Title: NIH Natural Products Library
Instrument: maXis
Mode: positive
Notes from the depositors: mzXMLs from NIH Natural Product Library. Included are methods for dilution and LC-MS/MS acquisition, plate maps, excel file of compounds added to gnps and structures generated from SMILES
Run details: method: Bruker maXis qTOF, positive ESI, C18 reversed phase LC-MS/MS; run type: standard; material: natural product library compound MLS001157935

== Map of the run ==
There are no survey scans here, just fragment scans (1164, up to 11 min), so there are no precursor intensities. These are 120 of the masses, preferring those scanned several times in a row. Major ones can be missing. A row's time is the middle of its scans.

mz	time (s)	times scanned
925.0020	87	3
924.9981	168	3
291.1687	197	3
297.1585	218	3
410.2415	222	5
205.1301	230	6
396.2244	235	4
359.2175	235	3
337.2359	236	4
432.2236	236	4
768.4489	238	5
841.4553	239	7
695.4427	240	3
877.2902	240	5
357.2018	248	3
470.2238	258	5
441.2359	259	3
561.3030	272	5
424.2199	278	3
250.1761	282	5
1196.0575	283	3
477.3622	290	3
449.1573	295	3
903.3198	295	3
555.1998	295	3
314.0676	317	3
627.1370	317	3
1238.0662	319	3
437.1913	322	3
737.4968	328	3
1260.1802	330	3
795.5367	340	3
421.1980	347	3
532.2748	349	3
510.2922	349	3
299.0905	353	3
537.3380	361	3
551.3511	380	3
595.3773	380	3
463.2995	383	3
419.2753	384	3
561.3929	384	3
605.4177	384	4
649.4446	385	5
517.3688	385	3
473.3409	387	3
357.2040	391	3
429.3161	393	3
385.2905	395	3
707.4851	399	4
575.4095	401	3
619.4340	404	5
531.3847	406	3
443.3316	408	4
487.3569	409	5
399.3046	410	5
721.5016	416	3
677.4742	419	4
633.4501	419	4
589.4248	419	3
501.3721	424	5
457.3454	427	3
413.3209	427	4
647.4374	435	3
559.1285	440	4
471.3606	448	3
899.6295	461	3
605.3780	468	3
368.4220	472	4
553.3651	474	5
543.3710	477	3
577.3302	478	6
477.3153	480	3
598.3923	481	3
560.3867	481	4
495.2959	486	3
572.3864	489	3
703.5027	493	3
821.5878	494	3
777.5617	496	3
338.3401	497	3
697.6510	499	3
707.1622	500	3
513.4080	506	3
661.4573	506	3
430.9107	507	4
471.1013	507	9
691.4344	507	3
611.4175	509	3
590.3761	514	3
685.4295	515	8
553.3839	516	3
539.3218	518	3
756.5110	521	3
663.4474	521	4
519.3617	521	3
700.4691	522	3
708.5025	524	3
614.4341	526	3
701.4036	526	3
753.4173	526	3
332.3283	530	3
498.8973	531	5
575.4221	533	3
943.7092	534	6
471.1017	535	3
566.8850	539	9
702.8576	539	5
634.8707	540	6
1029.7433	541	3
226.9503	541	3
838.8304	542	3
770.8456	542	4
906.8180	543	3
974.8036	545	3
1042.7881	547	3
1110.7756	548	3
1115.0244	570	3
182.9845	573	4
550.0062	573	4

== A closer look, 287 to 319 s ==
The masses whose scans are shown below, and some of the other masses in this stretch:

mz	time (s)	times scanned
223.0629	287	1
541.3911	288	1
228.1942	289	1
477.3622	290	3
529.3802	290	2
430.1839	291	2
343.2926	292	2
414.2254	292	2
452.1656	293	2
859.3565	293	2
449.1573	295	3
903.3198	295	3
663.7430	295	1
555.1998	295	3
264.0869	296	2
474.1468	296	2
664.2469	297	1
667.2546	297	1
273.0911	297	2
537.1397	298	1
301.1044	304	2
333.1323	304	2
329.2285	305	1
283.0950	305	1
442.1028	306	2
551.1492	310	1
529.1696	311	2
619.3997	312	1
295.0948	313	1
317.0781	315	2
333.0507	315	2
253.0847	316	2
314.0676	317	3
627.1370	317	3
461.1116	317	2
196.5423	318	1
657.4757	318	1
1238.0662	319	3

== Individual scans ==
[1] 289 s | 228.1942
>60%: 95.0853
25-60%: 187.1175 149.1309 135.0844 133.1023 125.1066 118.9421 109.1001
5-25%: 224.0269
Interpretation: Ion formula probably C13H26NO2+. Much of the strong signal is not assigned to this ion.

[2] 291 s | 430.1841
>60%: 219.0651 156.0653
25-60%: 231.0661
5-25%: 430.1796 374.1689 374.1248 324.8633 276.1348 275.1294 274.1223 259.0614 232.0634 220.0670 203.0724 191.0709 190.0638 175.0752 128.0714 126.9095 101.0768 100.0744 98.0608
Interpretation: [M+H]+ of C23H27NO7; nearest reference c1(C)c(C)c(=O)oc2c3c(cc(OCC(=O)N4CCCC4C(=O)O)c12)OC(C)(C)CC3, or a close isomer.
Peak assignments: 374.1248 C19H20NO7+; 275.1294 C16H19O4+; 259.0614 C14H11O5+; 231.0661 C13H11O4+; 219.0651 C12H11O4+; 203.0724 C12H11O3+; 191.0709 C11H11O3+; 190.0638 C14H8N+; 175.0752 C11H11O2+; 156.0653 C7H10NO3+; 128.0714 C6H10NO2+; 100.0744 C5H10NO+; 98.0608 C5H8NO+

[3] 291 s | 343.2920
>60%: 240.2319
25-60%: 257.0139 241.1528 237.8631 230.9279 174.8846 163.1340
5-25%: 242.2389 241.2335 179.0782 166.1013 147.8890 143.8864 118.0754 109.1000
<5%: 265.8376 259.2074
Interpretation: Ion formula probably C19H39N2O3+. Much of the strong signal is not assigned to this ion.

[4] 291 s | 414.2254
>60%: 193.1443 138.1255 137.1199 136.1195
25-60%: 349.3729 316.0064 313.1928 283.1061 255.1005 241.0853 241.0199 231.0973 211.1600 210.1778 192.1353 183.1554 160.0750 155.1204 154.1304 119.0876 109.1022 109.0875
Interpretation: Ion formula probably C24H32NO5+. Much of the strong signal is not assigned to this ion.

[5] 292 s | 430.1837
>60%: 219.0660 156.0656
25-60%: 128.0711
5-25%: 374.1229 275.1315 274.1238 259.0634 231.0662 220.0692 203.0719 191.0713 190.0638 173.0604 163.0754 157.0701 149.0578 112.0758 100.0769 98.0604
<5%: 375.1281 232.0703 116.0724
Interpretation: Level 2: C23H27NO7 | [M+H]+ | CC1(C)CCc2c(cc(OCC(=O)N3CCCC3C(=O)O)c3c(C)c(C)c(=O)oc23)O1 No standard was run, so an isomer is possible.
Peak assignments: 374.1229 C19H20NO7+; 259.0634 C14H11O5+; 231.0662 C13H11O4+; 219.0660 C12H11O4+; 203.0719 C12H11O3+; 191.0713 C11H11O3+; 190.0638 C14H8N+; 173.0604 C11H9O2+; 163.0754 C10H11O2+; 156.0656 C7H10NO3+; 128.0711 C6H10NO2+; 116.0724 C5H10NO2+; 112.0758 C6H10NO+; 100.0769 C5H10NO+; 98.0604 C5H8NO+

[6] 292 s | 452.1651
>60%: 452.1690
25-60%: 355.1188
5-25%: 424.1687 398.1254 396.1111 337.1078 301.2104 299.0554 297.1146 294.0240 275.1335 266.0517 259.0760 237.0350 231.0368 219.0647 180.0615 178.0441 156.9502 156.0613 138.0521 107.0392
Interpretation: Appears at about the same time as scan 5, and together they fit one molecule, C23H27NO7, as [M+H]+ there and [M+Na]+ here. So this ion is probably C23H27NNaO7+.

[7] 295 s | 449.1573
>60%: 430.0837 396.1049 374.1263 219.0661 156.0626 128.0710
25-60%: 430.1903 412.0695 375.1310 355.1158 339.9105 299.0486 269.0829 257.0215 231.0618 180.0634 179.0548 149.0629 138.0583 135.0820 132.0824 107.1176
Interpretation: Ion formula probably C26H25O7+. Another ion of the same compound would help confirm this. Much of the strong signal is not assigned to this ion.

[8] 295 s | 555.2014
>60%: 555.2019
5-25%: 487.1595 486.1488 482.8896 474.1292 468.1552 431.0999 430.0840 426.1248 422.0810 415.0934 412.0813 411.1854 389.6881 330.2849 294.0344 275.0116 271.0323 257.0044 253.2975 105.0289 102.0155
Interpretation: Tentatively CSCCC(NC(=O)C1Cc2c([nH]c3ccccc23)C2c3ccccc3C(=O)N12)C(=O)NCC1CCCO1 or a related isomer (C29H32N4O4S, [M+Na]+). Another ion of the same compound would help confirm this. Confidence 0.68.
Peak assignments: 555.2019 C29H32N4NaO4S+ (precursor); 431.0999 C22H20N2NaO4S+; 422.0810 C24H17NNaO3S+; 105.0289 C2H5N2O3+; 102.0155 CH5NNaO3+

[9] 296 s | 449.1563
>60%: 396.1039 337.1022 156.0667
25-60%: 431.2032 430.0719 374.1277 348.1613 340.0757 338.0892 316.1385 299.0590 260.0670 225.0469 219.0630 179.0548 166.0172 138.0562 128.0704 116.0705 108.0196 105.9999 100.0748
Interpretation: Losses from the precursor: C2H5NO2 to 374.1277. By mass alone: 116.0705 C5H10NO2+.

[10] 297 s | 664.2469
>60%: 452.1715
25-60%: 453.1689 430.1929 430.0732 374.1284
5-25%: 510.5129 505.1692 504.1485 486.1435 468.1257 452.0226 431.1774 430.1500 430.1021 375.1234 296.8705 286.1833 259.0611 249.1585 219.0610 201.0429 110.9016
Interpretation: Formula candidates: C32H39N3NaO11+, score 0.09.

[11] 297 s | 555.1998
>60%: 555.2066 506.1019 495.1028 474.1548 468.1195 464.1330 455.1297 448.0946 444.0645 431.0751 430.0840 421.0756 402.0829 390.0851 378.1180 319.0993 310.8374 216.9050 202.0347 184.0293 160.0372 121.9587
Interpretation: Ion formula probably C29H32N4NaO4S+. Another ion of the same compound would help confirm this. Confidence 0.58.
Peak assignments: 555.2066 C29H32N4NaO4S+ (precursor); 464.1330 C27H23NNaO3S+; 431.0751 C20H16N4NaO4S+; 202.0347 C11H8NOS+

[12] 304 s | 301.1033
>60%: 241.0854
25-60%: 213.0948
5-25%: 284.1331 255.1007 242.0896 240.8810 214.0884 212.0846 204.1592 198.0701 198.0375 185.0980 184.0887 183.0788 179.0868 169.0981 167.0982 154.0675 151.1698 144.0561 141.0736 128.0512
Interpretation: Ion formula probably C17H17O5+. A better scan would help confirm this. Much of the strong signal is not assigned to this ion.

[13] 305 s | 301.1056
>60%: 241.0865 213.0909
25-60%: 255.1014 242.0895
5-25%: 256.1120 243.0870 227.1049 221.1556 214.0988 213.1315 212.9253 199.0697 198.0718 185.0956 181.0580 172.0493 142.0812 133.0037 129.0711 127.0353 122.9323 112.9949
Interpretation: Ion C17H17O5+, likely [M+H]+ of C17H16O5; structure open. Confidence 0.86.
Candidates for C17H16O5 [M+H]+, with the chance of each: Cc1oc2cc3oc(=O)c(CCC(=O)O)c(C)c3cc2c1C, p=0.37; Cc1coc2c(C)c3oc(=O)c(CCC(=O)O)c(C)c3cc12, p=0.28; none of these, p=0.35
Peak assignments: 255.1014 C16H15O3+; 241.0865 C15H13O3+; 227.1049 C15H15O2+; 213.0909 C14H13O2+; 185.0956 C13H13O+; 129.0711 C10H9+

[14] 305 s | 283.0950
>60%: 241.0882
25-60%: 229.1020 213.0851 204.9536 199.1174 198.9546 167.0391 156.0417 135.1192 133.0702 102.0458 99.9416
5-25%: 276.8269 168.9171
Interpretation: Ion formula probably C17H15O4+. Another ion of the same compound would help confirm this. Much of the strong signal is not assigned to this ion.

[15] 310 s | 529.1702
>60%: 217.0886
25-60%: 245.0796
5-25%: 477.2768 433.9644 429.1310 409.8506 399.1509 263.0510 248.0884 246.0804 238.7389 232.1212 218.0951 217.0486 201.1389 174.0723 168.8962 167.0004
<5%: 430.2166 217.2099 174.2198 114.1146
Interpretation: Likely CCC(NC(=O)Cc1c(C)c2ccc(OC)c(C)c2oc1=O)C(=O)NC(Cc1ccc(Cl)cc1)C(=O)O or a close isomer (C27H29ClN2O7, [M+H]+). Confidence 0.83.
Peak assignments: 399.1509 C22H24ClN2O3+; 167.0004 C7H4ClN2O+

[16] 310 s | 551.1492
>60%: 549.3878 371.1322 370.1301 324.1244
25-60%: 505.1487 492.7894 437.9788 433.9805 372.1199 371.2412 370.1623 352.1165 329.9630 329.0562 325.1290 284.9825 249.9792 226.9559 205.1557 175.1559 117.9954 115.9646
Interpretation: Comes out with scan 15, and the two masses fit one molecule, C27H29ClN2O7, as [M+H]+ there and [M+Na]+ here. Likely CCC(NC(=O)Cc1c(C)c2ccc(OC)c(C)c2oc1=O)C(=O)NC(Cc1ccc(Cl)cc1)C(=O)O or a close isomer (C27H29ClN2O7, [M+Na]+). Another ion of the same compound would help confirm this. Confidence 0.75.
Peak assignments: 505.1487 C26H27ClN2NaO5+

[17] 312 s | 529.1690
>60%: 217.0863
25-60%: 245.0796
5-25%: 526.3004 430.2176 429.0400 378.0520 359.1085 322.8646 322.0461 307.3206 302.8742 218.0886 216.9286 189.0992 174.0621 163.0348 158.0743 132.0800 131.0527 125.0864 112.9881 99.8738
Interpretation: Likely CCC(NC(=O)Cc1c(C)c2ccc(OC)c(C)c2oc1=O)C(=O)NC(Cc1ccc(Cl)cc1)C(=O)O or a close isomer (C27H29ClN2O7, [M+H]+). Confidence 0.83.
Peak assignments: 322.0461 C15H13ClNO5+; 217.0863 C13H13O3+; 163.0348 C4H7N2O5+; 158.0743 C8H13ClN+; 132.0800 C9H10N+; 112.9881 C4HO4+

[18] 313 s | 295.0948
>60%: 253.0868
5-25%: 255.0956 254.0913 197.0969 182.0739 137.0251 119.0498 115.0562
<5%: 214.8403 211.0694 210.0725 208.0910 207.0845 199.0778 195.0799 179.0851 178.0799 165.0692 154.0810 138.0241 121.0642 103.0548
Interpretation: Ion C18H15O4+, likely [M+H]+ of C18H14O4; structure open. Confidence 0.90. Class: Isoflavonoids.
Candidates for C18H14O4 [M+H]+, with the chance of each: 7-Acetoxy-2-methylisoflavone, CC(=O)Oc1ccc2c(=O)c(-c3ccccc3)c(C)oc2c1, p=0.29; none of these, p=0.71
Peak assignments: 253.0868 C16H13O3+; 197.0969 C14H13O+; 137.0251 C7H5O3+; 121.0642 C8H9O+; 119.0498 C8H7O+; 115.0562 C9H7+

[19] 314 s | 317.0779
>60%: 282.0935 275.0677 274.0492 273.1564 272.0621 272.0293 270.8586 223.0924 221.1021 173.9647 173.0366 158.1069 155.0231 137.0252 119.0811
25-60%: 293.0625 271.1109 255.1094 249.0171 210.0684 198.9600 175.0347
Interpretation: Elutes with scan 18, and together they fit one molecule, C18H14O4, as [M+H]+ there and [M+Na]+ here. The ion is then C18H14NaO4+.

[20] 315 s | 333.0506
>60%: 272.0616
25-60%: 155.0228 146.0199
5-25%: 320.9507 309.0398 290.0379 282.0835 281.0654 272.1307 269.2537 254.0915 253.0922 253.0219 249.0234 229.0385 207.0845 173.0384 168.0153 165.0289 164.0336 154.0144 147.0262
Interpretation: Comes out with scan 18, and together they fit one molecule, C18H14O4, as [M+H]+ there and [M+K]+ here. That would make the ion C18H14KO4+.

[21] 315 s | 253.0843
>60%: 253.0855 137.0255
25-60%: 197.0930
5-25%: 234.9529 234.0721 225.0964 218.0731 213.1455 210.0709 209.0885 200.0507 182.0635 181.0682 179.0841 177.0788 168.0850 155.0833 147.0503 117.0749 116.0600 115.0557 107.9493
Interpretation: Ion formula probably C16H13O3+. Much of the strong signal is not assigned to this ion.

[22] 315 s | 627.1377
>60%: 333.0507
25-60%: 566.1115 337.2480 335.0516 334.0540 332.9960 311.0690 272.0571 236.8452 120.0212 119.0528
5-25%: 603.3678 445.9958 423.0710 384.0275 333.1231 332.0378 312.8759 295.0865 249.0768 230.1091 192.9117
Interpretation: Comes out with scan 18, and the two masses fit one molecule, C18H14O4, as [M+H]+ there and [2M+K]+ here. Without that clue: Not annotated.

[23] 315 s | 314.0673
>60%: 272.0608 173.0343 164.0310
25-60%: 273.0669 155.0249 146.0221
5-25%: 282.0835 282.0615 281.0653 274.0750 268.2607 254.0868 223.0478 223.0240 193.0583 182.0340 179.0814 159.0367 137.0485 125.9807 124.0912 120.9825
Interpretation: Formula candidates: C13H16NO6S+, score 0.41.

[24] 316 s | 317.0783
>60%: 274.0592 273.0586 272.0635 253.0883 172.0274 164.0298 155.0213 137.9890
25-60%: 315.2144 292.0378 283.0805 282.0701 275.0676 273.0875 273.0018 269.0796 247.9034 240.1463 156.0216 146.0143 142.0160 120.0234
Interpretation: Comes out with scan 18, and the two masses fit one molecule, C18H14O4, as [M+H]+ there and [M+Na]+ here. So this ion is probably C18H14NaO4+.

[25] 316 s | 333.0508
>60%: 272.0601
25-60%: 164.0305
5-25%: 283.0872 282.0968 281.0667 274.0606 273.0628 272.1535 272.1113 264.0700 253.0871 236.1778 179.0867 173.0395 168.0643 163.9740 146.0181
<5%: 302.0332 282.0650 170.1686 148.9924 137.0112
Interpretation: Comes out with scan 18, and the two masses fit one molecule, C18H14O4, as [M+H]+ there and [M+K]+ here. The ion is then C18H14KO4+.
Peak assignments: 253.0871 C16H13O3+; 179.0867 C14H11+

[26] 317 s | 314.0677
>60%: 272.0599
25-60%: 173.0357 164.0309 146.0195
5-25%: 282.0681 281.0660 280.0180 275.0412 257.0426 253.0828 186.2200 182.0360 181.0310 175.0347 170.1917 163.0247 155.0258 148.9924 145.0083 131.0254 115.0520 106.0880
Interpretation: Losses from the precursor: C2H2O to 272.0599. By mass alone: 106.0880 C4H12NO2+.

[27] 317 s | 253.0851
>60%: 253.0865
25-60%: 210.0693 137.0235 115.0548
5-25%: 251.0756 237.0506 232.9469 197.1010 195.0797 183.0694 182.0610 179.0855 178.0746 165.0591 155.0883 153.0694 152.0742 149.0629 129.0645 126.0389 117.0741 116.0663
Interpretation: Ion formula probably C16H13O3+.

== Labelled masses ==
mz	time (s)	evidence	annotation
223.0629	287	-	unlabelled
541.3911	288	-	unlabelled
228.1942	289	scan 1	tentatively C13H26NO2+ (the spectrum may be mixed)
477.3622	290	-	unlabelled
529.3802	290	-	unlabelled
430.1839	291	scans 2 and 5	putatively Cc1c(C)c2c(OCC(=O)N3CCCC3C(=O)O)cc3c(c2oc1=O)CCC(C)(C)O3, C23H27NO7 [M+H]+
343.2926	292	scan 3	tentatively C19H39N2O3+ (the spectrum may be mixed)
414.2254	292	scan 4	tentatively C24H32NO5+ (the spectrum may be mixed)
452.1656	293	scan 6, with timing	probably [M+Na]+ of the molecule that gives 430.1839 (C23H27NO7)
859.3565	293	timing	probably [2M+H]+ of the molecule that gives 430.1839 (C23H27NO7)
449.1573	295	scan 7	tentatively C26H25O7+ (the spectrum may be mixed)
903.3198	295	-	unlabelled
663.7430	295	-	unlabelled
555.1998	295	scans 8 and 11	tentatively CSCCC(NC(=O)C1Cc2c([nH]c3ccccc23)C2c3ccccc3C(=O)N12)C(=O)NCC1CCCO1 or an isomer, C29H32N4O4S [M+Na]+
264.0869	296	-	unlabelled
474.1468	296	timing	probably [M+2Na-H]+ of the molecule that gives 430.1839 (C23H27NO7)
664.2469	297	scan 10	unlabelled
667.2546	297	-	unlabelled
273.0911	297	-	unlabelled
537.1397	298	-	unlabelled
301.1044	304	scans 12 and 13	probably C17H16O5 [M+H]+
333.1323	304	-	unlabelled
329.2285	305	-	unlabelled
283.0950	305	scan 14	tentatively C17H15O4+ (the spectrum may be mixed)
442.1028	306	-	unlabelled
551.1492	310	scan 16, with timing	probably [M+Na]+ of the molecule that gives 529.1696 (C27H29ClN2O7)
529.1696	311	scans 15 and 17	likely CCC(NC(=O)Cc1c(C)c2ccc(OC)c(C)c2oc1=O)C(=O)NC(Cc1ccc(Cl)cc1)C(=O)O or an isomer, C27H29ClN2O7 [M+H]+
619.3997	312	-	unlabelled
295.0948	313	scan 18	probably C18H14O4 [M+H]+
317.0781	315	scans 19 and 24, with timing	probably [M+Na]+ of the molecule that gives 295.0948 (C18H14O4)
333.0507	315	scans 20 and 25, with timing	probably [M+K]+ of the molecule that gives 295.0948 (C18H14O4)
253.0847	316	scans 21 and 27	tentatively C16H13O3+ (the spectrum may be mixed)
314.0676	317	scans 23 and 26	unlabelled
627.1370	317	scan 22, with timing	probably [2M+K]+ of the molecule that gives 295.0948 (C18H14O4)
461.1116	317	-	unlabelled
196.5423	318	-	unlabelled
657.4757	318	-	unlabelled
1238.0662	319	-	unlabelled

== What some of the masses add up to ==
- At 291 s, 4 masses probably come from one molecule, putatively Cc1c(C)c2c(OCC(=O)N3CCCC3C(=O)O)cc3c(c2oc1=O)CCC(C)(C)O3 (C23H27NO7): 430.1839 [M+H]+, 452.1656 [M+Na]+, 474.1468 [M+2Na-H]+ and 859.3565 [2M+H]+.
- At 311 s, 2 masses probably come from one molecule, likely CCC(NC(=O)Cc1c(C)c2ccc(OC)c(C)c2oc1=O)C(=O)NC(Cc1ccc(Cl)cc1)C(=O)O or an isomer (C27H29ClN2O7): 529.1696 [M+H]+ and 551.1492 [M+Na]+.
- At 313 s, 4 masses probably come from one molecule, C18H14O4: 295.0948 [M+H]+, 317.0781 [M+Na]+, 333.0507 [M+K]+ and 627.1370 [2M+K]+.